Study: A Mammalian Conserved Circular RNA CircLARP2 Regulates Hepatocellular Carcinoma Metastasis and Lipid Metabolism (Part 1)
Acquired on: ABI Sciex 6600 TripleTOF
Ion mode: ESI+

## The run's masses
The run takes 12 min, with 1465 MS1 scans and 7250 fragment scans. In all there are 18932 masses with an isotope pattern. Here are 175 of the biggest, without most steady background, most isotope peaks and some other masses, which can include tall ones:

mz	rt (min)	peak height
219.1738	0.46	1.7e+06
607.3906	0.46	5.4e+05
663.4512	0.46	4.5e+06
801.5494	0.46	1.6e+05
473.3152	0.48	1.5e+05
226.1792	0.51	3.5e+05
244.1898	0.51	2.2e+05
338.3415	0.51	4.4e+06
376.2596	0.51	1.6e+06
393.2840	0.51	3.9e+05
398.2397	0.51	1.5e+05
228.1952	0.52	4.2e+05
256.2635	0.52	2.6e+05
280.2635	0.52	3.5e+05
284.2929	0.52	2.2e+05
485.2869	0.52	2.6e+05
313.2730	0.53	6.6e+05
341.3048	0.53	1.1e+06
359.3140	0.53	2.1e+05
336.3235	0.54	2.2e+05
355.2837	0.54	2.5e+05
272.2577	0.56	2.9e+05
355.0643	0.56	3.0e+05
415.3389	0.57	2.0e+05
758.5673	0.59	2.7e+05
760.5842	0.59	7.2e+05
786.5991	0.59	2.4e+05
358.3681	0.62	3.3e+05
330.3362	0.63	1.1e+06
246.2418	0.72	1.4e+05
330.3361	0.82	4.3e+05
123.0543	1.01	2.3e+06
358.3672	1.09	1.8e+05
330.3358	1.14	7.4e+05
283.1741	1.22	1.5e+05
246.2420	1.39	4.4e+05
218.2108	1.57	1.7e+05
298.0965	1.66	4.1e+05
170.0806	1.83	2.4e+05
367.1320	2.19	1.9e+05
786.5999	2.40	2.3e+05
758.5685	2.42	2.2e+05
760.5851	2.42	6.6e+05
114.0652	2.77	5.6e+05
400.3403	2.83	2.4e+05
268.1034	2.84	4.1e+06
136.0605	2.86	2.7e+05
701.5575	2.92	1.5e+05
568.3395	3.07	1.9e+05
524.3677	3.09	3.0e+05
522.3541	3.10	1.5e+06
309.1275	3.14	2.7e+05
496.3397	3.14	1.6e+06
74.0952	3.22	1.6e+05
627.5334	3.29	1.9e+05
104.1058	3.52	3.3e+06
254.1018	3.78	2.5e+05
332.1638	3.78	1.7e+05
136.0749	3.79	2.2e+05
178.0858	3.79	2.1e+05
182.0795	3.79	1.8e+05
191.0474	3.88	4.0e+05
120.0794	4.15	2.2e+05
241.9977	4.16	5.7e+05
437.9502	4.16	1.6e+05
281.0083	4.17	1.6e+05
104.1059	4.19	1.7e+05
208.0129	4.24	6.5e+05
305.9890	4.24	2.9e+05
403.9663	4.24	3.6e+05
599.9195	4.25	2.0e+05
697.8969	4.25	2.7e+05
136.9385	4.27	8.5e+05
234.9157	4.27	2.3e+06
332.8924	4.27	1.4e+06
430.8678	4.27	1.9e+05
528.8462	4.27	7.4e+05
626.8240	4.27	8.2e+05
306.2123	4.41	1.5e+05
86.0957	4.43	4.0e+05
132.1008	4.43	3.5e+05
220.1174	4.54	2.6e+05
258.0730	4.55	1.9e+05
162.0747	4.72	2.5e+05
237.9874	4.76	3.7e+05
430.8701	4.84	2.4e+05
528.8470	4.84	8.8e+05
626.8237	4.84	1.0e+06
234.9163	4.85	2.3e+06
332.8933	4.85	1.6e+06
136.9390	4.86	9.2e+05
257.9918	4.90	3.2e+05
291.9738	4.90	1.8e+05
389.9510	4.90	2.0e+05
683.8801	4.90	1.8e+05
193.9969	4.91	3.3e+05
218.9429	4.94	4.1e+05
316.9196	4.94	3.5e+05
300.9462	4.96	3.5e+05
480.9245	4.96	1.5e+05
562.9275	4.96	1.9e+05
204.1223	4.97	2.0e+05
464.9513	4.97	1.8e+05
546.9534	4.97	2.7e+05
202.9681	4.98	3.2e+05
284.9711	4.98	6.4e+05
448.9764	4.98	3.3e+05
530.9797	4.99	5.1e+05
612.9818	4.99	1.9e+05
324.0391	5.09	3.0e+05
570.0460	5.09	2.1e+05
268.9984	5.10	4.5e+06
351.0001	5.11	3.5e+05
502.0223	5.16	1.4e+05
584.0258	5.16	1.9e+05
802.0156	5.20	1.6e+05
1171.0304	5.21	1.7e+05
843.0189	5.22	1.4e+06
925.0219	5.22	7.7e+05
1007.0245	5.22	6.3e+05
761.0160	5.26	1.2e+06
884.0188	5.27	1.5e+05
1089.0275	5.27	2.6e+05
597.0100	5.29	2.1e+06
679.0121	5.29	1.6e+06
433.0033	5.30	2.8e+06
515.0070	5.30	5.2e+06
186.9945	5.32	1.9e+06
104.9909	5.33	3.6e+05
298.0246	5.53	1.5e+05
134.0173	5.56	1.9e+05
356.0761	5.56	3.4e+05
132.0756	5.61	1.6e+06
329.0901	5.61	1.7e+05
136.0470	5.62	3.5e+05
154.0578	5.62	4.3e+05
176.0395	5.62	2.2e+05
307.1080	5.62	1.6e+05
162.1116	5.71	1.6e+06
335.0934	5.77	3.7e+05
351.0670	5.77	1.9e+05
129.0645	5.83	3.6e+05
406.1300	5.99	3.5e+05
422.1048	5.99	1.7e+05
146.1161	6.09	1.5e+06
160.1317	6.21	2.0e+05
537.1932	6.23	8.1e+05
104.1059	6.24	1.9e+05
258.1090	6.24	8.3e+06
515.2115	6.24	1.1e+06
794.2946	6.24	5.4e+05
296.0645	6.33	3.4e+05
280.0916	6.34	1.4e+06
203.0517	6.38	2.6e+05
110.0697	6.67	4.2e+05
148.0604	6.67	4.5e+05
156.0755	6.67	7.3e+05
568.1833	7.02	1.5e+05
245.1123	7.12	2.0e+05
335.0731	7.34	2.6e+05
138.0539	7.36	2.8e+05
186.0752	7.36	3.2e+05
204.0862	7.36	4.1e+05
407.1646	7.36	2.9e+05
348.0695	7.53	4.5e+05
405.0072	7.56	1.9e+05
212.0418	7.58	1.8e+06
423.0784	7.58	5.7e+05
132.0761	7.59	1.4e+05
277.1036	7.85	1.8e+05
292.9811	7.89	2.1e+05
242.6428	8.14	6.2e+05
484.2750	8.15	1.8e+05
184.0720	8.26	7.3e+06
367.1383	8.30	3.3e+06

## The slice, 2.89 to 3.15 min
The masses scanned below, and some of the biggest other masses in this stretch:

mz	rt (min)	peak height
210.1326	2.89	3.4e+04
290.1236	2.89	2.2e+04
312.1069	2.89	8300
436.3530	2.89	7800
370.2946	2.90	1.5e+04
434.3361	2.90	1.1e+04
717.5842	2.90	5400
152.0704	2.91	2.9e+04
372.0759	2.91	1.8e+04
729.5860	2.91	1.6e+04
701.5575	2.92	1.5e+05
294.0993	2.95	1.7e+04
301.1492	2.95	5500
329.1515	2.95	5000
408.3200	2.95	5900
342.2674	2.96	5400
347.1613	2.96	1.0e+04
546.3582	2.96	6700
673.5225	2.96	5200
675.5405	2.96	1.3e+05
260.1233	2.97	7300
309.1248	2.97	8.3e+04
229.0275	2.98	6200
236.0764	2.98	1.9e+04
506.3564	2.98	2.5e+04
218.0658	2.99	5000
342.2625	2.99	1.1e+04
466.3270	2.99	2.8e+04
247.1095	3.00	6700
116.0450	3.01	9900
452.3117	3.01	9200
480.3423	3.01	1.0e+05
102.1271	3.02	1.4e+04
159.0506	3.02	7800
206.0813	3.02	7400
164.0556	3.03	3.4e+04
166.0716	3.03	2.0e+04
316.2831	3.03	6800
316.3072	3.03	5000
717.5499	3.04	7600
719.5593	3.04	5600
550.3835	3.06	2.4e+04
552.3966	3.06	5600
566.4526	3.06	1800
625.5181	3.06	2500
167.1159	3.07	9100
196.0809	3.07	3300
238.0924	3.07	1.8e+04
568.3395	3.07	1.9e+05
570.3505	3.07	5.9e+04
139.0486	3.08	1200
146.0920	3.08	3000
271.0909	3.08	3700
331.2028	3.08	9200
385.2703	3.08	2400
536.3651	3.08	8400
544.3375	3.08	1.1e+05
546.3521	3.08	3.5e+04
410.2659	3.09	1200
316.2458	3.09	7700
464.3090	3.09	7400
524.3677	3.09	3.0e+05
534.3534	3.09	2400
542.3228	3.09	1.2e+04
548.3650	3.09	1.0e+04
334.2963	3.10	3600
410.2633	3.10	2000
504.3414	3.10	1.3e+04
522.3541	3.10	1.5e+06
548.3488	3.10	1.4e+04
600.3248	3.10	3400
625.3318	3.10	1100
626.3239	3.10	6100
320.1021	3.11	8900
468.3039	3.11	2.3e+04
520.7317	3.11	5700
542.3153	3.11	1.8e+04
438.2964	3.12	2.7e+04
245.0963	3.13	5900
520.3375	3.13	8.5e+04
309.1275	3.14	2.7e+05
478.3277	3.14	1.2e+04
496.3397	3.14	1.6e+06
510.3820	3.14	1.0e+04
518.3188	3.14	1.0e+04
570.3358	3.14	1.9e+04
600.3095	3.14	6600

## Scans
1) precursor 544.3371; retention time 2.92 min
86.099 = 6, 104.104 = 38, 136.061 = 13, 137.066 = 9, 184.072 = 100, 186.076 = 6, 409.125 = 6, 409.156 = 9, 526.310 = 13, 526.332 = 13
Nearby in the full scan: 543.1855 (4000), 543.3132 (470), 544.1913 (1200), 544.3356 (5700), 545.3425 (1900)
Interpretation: Ion formula C28H51NO7P+; adduct and structure open. This scan alone may not settle the call.
Annotated peaks:
526.332 C28H49NO6P+ (H2O lost)
184.072 C5H15NO4P+
136.061 C4H10NO4+

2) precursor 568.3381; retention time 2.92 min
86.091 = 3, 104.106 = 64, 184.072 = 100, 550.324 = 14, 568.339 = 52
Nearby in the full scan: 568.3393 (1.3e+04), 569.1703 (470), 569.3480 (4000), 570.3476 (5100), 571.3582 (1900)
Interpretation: Level 3: LPC 22:6 | C30H50NO7P | [M+H]+. The chain is known only by its carbons and double bonds.
Annotated peaks:
568.339 C30H51NO7P+ precursor
550.324 C30H49NO6P+ (H2O lost)
184.072 C5H15NO4P+
104.106 C5H14NO+

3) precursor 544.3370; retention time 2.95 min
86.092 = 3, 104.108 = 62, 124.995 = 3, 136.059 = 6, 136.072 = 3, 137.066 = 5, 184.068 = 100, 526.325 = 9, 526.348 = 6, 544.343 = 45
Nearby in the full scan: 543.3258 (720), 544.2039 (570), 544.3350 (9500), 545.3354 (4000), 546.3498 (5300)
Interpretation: Ion formula C28H51NO7P+; adduct and structure open. This scan alone may not settle the call.

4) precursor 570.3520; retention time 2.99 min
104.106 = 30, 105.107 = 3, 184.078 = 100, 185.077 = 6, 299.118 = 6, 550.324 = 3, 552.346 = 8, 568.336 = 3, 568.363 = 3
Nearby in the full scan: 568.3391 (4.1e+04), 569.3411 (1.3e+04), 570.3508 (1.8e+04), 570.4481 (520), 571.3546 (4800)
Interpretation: Ion formula C30H53NO7P+; adduct and structure open. Much of the strong signal is not assigned to this ion.

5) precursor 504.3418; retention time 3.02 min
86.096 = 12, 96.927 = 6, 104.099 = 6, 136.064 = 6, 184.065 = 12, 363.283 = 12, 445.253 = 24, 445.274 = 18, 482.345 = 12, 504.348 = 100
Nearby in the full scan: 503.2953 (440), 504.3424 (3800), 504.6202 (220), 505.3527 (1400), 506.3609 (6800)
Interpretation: Ion formula probably C26H51NO6P+. Another ion of the same compound would help confirm this.

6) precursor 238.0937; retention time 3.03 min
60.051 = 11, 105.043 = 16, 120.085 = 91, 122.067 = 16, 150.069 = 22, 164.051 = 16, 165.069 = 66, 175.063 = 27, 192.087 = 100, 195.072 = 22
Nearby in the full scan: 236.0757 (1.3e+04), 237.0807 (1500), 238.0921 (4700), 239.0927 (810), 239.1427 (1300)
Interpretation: Tentatively Sepiapterin, CC(O)C(=O)C1=Nc2c([nH]c(N)nc2=O)NC1 (C9H11N5O3, [M+H]+). Much of the strong signal is not assigned to this ion.

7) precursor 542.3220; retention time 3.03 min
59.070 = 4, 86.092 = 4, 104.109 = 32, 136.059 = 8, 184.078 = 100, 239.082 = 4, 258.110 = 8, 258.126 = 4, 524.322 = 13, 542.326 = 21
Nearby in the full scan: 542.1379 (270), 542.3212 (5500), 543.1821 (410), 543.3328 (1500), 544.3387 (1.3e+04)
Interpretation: Ion formula C28H49NO7P+; adduct and structure open. This scan alone may not settle the call. Much of the strong signal is not assigned to this ion.

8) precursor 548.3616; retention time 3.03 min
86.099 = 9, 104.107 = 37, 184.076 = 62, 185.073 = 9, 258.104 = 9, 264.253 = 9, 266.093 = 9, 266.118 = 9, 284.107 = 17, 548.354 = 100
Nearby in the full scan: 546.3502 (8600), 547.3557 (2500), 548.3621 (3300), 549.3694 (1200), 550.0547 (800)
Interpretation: A weak lead: LPC 20:3, C28H52NO7P, [M+H]+. The selected precursor is its M+2 isotope peak.

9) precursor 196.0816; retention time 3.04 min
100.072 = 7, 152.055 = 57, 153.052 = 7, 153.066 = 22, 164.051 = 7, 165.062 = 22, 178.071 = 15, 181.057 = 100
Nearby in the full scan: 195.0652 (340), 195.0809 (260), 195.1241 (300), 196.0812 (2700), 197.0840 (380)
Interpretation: Ion formula probably C7H10N5O2+. This spectrum alone may not be enough to confirm it. Much of the strong signal is not assigned to this ion.

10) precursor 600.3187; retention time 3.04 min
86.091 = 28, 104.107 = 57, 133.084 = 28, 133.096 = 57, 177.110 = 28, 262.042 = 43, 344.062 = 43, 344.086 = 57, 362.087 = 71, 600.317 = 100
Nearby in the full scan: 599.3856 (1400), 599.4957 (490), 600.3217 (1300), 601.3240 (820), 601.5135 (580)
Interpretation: Low-mass fragments fit 133.096 C5H13N2O2+, 104.107 C5H14NO+. The spectrum may be mixed.

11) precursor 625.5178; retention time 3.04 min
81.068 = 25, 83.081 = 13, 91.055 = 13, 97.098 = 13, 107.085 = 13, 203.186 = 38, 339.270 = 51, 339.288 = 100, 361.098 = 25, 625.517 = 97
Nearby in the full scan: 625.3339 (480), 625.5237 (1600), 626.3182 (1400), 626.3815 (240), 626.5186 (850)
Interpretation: Ion formula probably C41H69O4+.

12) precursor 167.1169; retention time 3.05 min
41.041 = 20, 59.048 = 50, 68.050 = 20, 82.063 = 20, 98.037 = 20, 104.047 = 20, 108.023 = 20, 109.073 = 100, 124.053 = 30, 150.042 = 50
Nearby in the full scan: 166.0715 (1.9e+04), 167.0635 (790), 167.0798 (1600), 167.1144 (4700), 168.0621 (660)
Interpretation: Low-mass fragments fit 68.050 C4H6N+, 59.048 C3H7O+.

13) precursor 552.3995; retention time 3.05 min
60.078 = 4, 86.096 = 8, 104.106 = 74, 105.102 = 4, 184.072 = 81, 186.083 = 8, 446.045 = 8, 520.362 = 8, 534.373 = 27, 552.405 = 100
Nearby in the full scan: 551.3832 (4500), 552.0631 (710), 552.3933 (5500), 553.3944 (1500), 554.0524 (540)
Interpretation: Fragments are those of a lysophosphatidylcholine. Mass fits LPC 20:0, C28H58NO7P, as [M+H]+. Branching and the place of the chain on the backbone are not determined.
Annotated peaks:
552.405 C28H59NO7P+ precursor
184.072 C5H15NO4P+
104.106 C5H14NO+
86.096 C5H12N+

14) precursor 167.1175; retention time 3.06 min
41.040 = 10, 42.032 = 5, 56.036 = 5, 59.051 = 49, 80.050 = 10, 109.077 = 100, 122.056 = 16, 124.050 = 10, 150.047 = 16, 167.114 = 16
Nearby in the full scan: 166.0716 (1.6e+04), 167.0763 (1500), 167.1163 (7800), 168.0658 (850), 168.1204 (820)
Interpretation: Ion formula C9H15N2O+; adduct and structure open.
Annotated peaks:
109.077 C6H9N2+ (C3H6O lost)
80.050 C5H6N+ (C4H9NO lost)
42.032 C2H4N+
41.040 C3H5+

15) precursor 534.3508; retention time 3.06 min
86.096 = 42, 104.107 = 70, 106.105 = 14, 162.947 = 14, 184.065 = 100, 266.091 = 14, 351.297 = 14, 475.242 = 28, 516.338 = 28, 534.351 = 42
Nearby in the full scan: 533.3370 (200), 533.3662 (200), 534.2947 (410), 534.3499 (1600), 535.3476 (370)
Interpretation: C27H53NO7P+; most likely C27H52NO7P as [M+H]+. No structure assigned. Likely class: Glycerophospholipids. This scan alone may not settle the call.
Annotated peaks:
534.351 C27H53NO7P+ precursor
104.107 C5H14NO+
86.096 C5H12N+

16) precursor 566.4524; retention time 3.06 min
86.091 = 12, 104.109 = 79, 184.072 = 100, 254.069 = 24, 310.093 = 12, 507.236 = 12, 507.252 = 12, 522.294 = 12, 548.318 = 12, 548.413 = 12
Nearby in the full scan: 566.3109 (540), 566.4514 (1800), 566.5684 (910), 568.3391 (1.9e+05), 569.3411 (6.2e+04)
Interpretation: Ion formula probably C30H65NO6P+. This scan alone may not settle the call. The spectrum may be mixed.

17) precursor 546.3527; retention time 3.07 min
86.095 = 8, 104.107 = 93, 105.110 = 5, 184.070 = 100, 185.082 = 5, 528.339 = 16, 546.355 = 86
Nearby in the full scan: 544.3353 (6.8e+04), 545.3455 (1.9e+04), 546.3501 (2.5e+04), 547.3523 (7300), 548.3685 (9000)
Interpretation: Ion formula C28H53NO7P+; adduct and structure open. Likely class: Glycerophospholipids.
Annotated peaks:
546.355 C28H53NO7P+ precursor
528.339 C28H51NO6P+ (H2O lost)
185.082 C9H13O4+
104.107 C5H14NO+

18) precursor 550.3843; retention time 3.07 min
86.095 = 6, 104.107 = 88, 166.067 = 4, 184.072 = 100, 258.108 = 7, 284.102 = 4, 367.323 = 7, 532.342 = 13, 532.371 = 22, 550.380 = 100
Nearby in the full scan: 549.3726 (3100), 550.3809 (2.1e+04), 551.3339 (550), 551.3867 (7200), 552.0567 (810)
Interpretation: Lipid: LPC 20:1 (C28H56NO7P, [M+H]+). Double-bond position and branching are not determined.
Annotated peaks:
550.380 C28H57NO7P+ precursor
532.371 C28H55NO6P+ (H2O lost)
284.102 C13H19NO4P+
258.108 C8H21NO6P+
184.072 C5H15NO4P+
104.107 C5H14NO+

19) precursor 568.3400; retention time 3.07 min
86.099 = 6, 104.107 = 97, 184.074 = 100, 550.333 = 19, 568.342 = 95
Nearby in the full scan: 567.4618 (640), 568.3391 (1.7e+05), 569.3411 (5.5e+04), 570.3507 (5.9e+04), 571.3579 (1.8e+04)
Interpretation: LPC 22:6, C30H50NO7P, [M+H]+; lysophosphatidylcholine by its class-specific fragments. Double-bond position and branching are not determined.
Annotated peaks:
568.342 C30H51NO7P+ precursor
104.107 C5H14NO+

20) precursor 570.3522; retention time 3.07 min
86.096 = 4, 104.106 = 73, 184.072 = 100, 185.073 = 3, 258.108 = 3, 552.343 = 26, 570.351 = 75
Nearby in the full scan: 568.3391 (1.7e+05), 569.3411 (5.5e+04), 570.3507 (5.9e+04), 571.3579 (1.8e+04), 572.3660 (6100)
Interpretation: Level 3: LPC 22:5 | C30H52NO7P | [M+H]+.
Annotated peaks:
570.351 C30H53NO7P+ precursor
552.343 C30H51NO6P+ (H2O lost)
184.072 C5H15NO4P+
104.106 C5H14NO+
86.096 C5H12N+

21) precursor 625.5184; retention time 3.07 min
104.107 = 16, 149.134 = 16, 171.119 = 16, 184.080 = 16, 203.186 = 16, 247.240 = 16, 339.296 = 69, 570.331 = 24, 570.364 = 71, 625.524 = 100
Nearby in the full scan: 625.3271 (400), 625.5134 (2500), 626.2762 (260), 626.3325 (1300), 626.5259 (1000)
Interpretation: Ion formula probably C41H69O4+. Much of the strong signal is not assigned to this ion.

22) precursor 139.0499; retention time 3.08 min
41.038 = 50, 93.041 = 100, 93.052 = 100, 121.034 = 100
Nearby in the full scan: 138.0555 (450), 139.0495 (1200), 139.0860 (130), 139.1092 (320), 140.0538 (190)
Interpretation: Ion formula probably C6H7N2O2+. Much of the strong signal is not assigned to this ion.

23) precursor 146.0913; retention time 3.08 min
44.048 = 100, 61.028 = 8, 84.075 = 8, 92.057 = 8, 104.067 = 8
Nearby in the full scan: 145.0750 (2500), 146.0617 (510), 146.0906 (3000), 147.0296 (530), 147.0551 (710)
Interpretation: Ranked ion formulas (unconfirmed): C5H12N3O2+ 0.25. Low-mass fragments fit 61.028 C2H5O2+, 44.048 C2H6N+.

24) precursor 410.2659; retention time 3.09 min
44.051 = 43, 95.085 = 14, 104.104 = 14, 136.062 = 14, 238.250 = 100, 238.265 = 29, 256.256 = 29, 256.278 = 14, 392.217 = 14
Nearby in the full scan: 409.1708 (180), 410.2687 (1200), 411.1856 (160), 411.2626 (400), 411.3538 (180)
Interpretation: Ion formula probably C19H41NO6P+.

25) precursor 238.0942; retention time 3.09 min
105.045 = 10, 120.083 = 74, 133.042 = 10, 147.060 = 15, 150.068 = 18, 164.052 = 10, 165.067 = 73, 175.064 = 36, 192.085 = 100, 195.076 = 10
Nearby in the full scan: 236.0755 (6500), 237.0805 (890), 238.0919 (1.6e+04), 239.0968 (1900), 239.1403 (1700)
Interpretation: Ion formula probably C9H12N5O3+.

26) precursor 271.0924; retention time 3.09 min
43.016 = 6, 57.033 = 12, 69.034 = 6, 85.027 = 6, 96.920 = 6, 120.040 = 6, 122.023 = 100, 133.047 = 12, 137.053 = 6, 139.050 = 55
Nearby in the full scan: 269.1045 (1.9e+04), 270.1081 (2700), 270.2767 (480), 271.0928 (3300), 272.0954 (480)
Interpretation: C11H15N2O6+; most likely C11H14N2O6 as [M+H]+. No structure assigned.
Annotated peaks:
139.050 C6H7N2O2+
122.023 C6H4NO2+
85.027 C4H5O2+
69.034 C4H5O+
57.033 C3H5O+

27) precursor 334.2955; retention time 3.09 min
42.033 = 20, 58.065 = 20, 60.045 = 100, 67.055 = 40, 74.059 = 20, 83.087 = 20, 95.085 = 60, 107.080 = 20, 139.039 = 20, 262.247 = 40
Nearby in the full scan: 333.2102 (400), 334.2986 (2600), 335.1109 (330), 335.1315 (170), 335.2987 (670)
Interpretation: Ion formula probably C18H40NO4+. This scan alone may not settle the call.
Annotated peaks:
95.085 C7H11+
74.059 C3H8NO+
67.055 C5H7+
60.045 C2H6NO+
58.065 C3H8N+
42.033 C2H4N+

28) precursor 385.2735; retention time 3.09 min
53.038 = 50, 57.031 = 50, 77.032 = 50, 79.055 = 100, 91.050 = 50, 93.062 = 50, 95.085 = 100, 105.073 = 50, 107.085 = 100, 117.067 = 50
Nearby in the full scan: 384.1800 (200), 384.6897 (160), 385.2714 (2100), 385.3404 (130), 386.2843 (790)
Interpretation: Ion formula C25H37O3+; adduct and structure open. This scan alone may not settle the call. Much of the strong signal is not assigned to this ion.

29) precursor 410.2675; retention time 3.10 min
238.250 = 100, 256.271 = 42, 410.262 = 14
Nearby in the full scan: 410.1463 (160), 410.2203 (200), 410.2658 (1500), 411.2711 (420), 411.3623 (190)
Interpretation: Ion formula probably C19H41NO6P+. This scan alone may not settle the call.

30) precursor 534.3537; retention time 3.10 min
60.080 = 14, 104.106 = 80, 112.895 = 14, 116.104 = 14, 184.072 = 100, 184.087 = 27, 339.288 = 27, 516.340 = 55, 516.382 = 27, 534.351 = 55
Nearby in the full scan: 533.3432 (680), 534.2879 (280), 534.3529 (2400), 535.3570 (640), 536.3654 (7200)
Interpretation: A weak lead: LPC 19:2, C27H52NO7P, [M+H]+. The spectrum may be mixed.
Annotated peaks:
534.351 C27H53NO7P+ precursor
516.340 C27H51NO6P+ (H2O lost)
339.288 C21H39O3+
184.072 C5H15NO4P+
104.106 C5H14NO+
60.080 C3H10N+

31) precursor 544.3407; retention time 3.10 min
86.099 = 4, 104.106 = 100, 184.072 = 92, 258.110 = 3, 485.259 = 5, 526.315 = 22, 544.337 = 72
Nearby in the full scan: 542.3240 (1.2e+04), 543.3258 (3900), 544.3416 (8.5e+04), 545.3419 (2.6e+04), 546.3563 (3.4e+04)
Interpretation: Ion formula C26H52NNaO7P+; adduct and structure open. Likely class: Glycerophospholipids. Another ion of the same compound would help confirm this.
Annotated peaks:
544.337 C26H52NNaO7P+ precursor
485.259 C23H43NaO7P+ (C3H9N lost)
104.106 C5H14NO+

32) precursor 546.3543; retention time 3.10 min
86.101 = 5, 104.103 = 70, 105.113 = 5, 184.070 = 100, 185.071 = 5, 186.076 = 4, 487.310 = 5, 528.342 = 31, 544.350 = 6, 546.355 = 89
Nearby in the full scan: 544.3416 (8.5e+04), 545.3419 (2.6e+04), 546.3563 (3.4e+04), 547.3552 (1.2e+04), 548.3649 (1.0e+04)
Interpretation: Ion formula probably C28H53NO7P+. This spectrum alone may not be enough to confirm it.

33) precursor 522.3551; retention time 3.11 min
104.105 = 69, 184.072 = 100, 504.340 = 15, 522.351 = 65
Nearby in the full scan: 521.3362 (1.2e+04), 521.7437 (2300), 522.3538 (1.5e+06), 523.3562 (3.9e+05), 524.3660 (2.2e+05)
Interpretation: [M+H]+ of LPC 18:1, C26H52NO7P (rule-based lipid annotation).
Annotated peaks:
522.351 C26H53NO7P+ precursor
504.340 C26H51NO6P+ (H2O lost)
184.072 C5H15NO4P+
104.105 C5H14NO+

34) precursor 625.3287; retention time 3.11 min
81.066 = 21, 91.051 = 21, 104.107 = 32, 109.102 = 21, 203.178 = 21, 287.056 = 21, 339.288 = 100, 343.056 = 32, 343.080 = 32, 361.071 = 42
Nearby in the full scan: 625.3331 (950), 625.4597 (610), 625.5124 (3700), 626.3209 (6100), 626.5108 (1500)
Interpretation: Low-mass fragments fit 109.102 C8H13+, 104.107 C5H14NO+. The spectrum may be mixed.

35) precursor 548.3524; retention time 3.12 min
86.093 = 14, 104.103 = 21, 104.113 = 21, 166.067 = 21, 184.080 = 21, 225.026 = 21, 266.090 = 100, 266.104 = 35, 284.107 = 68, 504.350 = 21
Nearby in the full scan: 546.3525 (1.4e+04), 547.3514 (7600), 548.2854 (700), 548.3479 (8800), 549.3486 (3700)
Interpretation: Ion formula probably C28H53NO7P+. The selected precursor is its M+2 isotope peak.

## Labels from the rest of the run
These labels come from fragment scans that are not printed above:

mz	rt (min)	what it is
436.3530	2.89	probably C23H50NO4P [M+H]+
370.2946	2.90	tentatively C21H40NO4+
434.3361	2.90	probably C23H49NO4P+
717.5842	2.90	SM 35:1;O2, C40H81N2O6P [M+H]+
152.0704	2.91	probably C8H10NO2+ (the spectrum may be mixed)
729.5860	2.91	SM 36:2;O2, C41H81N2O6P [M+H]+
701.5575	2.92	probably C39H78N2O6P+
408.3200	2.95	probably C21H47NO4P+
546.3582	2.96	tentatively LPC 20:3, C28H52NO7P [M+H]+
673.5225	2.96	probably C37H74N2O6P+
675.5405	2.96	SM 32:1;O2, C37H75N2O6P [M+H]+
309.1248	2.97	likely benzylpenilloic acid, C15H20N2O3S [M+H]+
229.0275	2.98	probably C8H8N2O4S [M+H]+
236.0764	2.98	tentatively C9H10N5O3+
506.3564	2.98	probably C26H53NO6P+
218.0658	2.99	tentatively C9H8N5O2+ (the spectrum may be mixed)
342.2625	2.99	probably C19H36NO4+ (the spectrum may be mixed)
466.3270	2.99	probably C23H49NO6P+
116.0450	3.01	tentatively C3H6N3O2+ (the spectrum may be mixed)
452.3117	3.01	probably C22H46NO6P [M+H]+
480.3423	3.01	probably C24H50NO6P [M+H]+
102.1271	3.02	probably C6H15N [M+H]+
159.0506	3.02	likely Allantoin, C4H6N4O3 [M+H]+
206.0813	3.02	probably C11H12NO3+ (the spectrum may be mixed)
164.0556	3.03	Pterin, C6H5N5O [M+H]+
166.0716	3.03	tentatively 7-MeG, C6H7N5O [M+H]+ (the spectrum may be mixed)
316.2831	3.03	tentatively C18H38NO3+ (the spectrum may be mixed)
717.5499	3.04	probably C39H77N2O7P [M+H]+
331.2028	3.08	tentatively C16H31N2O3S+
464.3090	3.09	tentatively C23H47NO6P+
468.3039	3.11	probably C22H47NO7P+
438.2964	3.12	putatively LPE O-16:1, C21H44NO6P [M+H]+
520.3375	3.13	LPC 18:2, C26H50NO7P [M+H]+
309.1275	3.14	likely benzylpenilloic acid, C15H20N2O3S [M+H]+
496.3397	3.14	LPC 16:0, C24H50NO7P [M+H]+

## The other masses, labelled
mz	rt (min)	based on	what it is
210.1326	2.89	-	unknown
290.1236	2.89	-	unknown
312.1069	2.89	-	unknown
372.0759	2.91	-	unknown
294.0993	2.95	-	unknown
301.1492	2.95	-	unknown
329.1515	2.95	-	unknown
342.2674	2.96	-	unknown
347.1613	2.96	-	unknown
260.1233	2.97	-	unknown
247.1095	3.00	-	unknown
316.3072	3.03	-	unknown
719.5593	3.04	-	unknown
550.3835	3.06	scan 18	LPC 20:1, C28H56NO7P [M+H]+
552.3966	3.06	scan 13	LPC 20:0, C28H58NO7P [M+H]+
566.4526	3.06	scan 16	tentatively C30H65NO6P+ (the spectrum may be mixed)
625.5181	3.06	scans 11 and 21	tentatively C41H69O4+
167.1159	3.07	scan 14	C9H15N2O+
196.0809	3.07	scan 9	tentatively C7H10N5O2+ (the spectrum may be mixed)
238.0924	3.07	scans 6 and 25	tentatively Sepiapterin, C9H11N5O3 [M+H]+ (the spectrum may be mixed)
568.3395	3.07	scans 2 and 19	LPC 22:6, C30H50NO7P [M+H]+
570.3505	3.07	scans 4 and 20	LPC 22:5, C30H52NO7P [M+H]+
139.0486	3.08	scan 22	tentatively C6H7N2O2+ (the spectrum may be mixed)
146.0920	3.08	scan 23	unknown
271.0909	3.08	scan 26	probably C11H14N2O6 [M+H]+
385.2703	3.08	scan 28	probably C25H37O3+ (the spectrum may be mixed)
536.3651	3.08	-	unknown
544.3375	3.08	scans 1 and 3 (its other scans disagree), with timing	probably C28H51NO7P+, though it may just be [M+Na]+ of the molecule that gives 522.3541 (LPC 18:1)
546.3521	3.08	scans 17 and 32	C28H53NO7P+
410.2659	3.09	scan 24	tentatively C19H41NO6P+
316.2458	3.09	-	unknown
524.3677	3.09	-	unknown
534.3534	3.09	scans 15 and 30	tentatively LPC 19:2, C27H52NO7P [M+H]+ (the spectrum may be mixed)
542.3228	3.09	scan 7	probably C28H49NO7P+ (the spectrum may be mixed)
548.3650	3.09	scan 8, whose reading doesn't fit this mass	unknown
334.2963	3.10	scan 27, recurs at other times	tentatively C18H40NO4+ (perhaps background, or a peak's tail)
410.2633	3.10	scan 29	tentatively C19H41NO6P+
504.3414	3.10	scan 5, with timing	C26H51NO6P+, probably an in-source fragment of the molecule that gives 522.3541 (LPC 18:1)
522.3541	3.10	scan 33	LPC 18:1, C26H52NO7P [M+H]+
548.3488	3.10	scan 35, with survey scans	probably an isotope peak of 546.3521
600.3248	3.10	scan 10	unknown
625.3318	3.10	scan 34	unknown
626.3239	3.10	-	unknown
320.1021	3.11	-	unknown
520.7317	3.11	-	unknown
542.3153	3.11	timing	probably [M+Na]+ of the molecule that gives 520.3375 (LPC 18:2)
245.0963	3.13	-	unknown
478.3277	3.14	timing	probably [M+H-H2O]+ of the molecule that gives 496.3397 (LPC 16:0)
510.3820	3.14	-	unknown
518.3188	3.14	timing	probably [M+Na]+ of the molecule that gives 496.3397 (LPC 16:0)
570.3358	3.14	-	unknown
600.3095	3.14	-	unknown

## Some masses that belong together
- At 3.10 min, 2 masses probably come from one molecule, LPC 18:1 (C26H52NO7P): 522.3541 [M+H]+ and 504.3414 fragment.
- At 3.13 min, 2 masses probably come from one molecule, LPC 18:2 (C26H50NO7P): 520.3375 [M+H]+ and 542.3153 [M+Na]+.
- At 3.14 min, 3 masses probably come from one molecule, LPC 16:0 (C24H50NO7P): 496.3397 [M+H]+, 518.3188 [M+Na]+ and 478.3277 [M+H-H2O]+.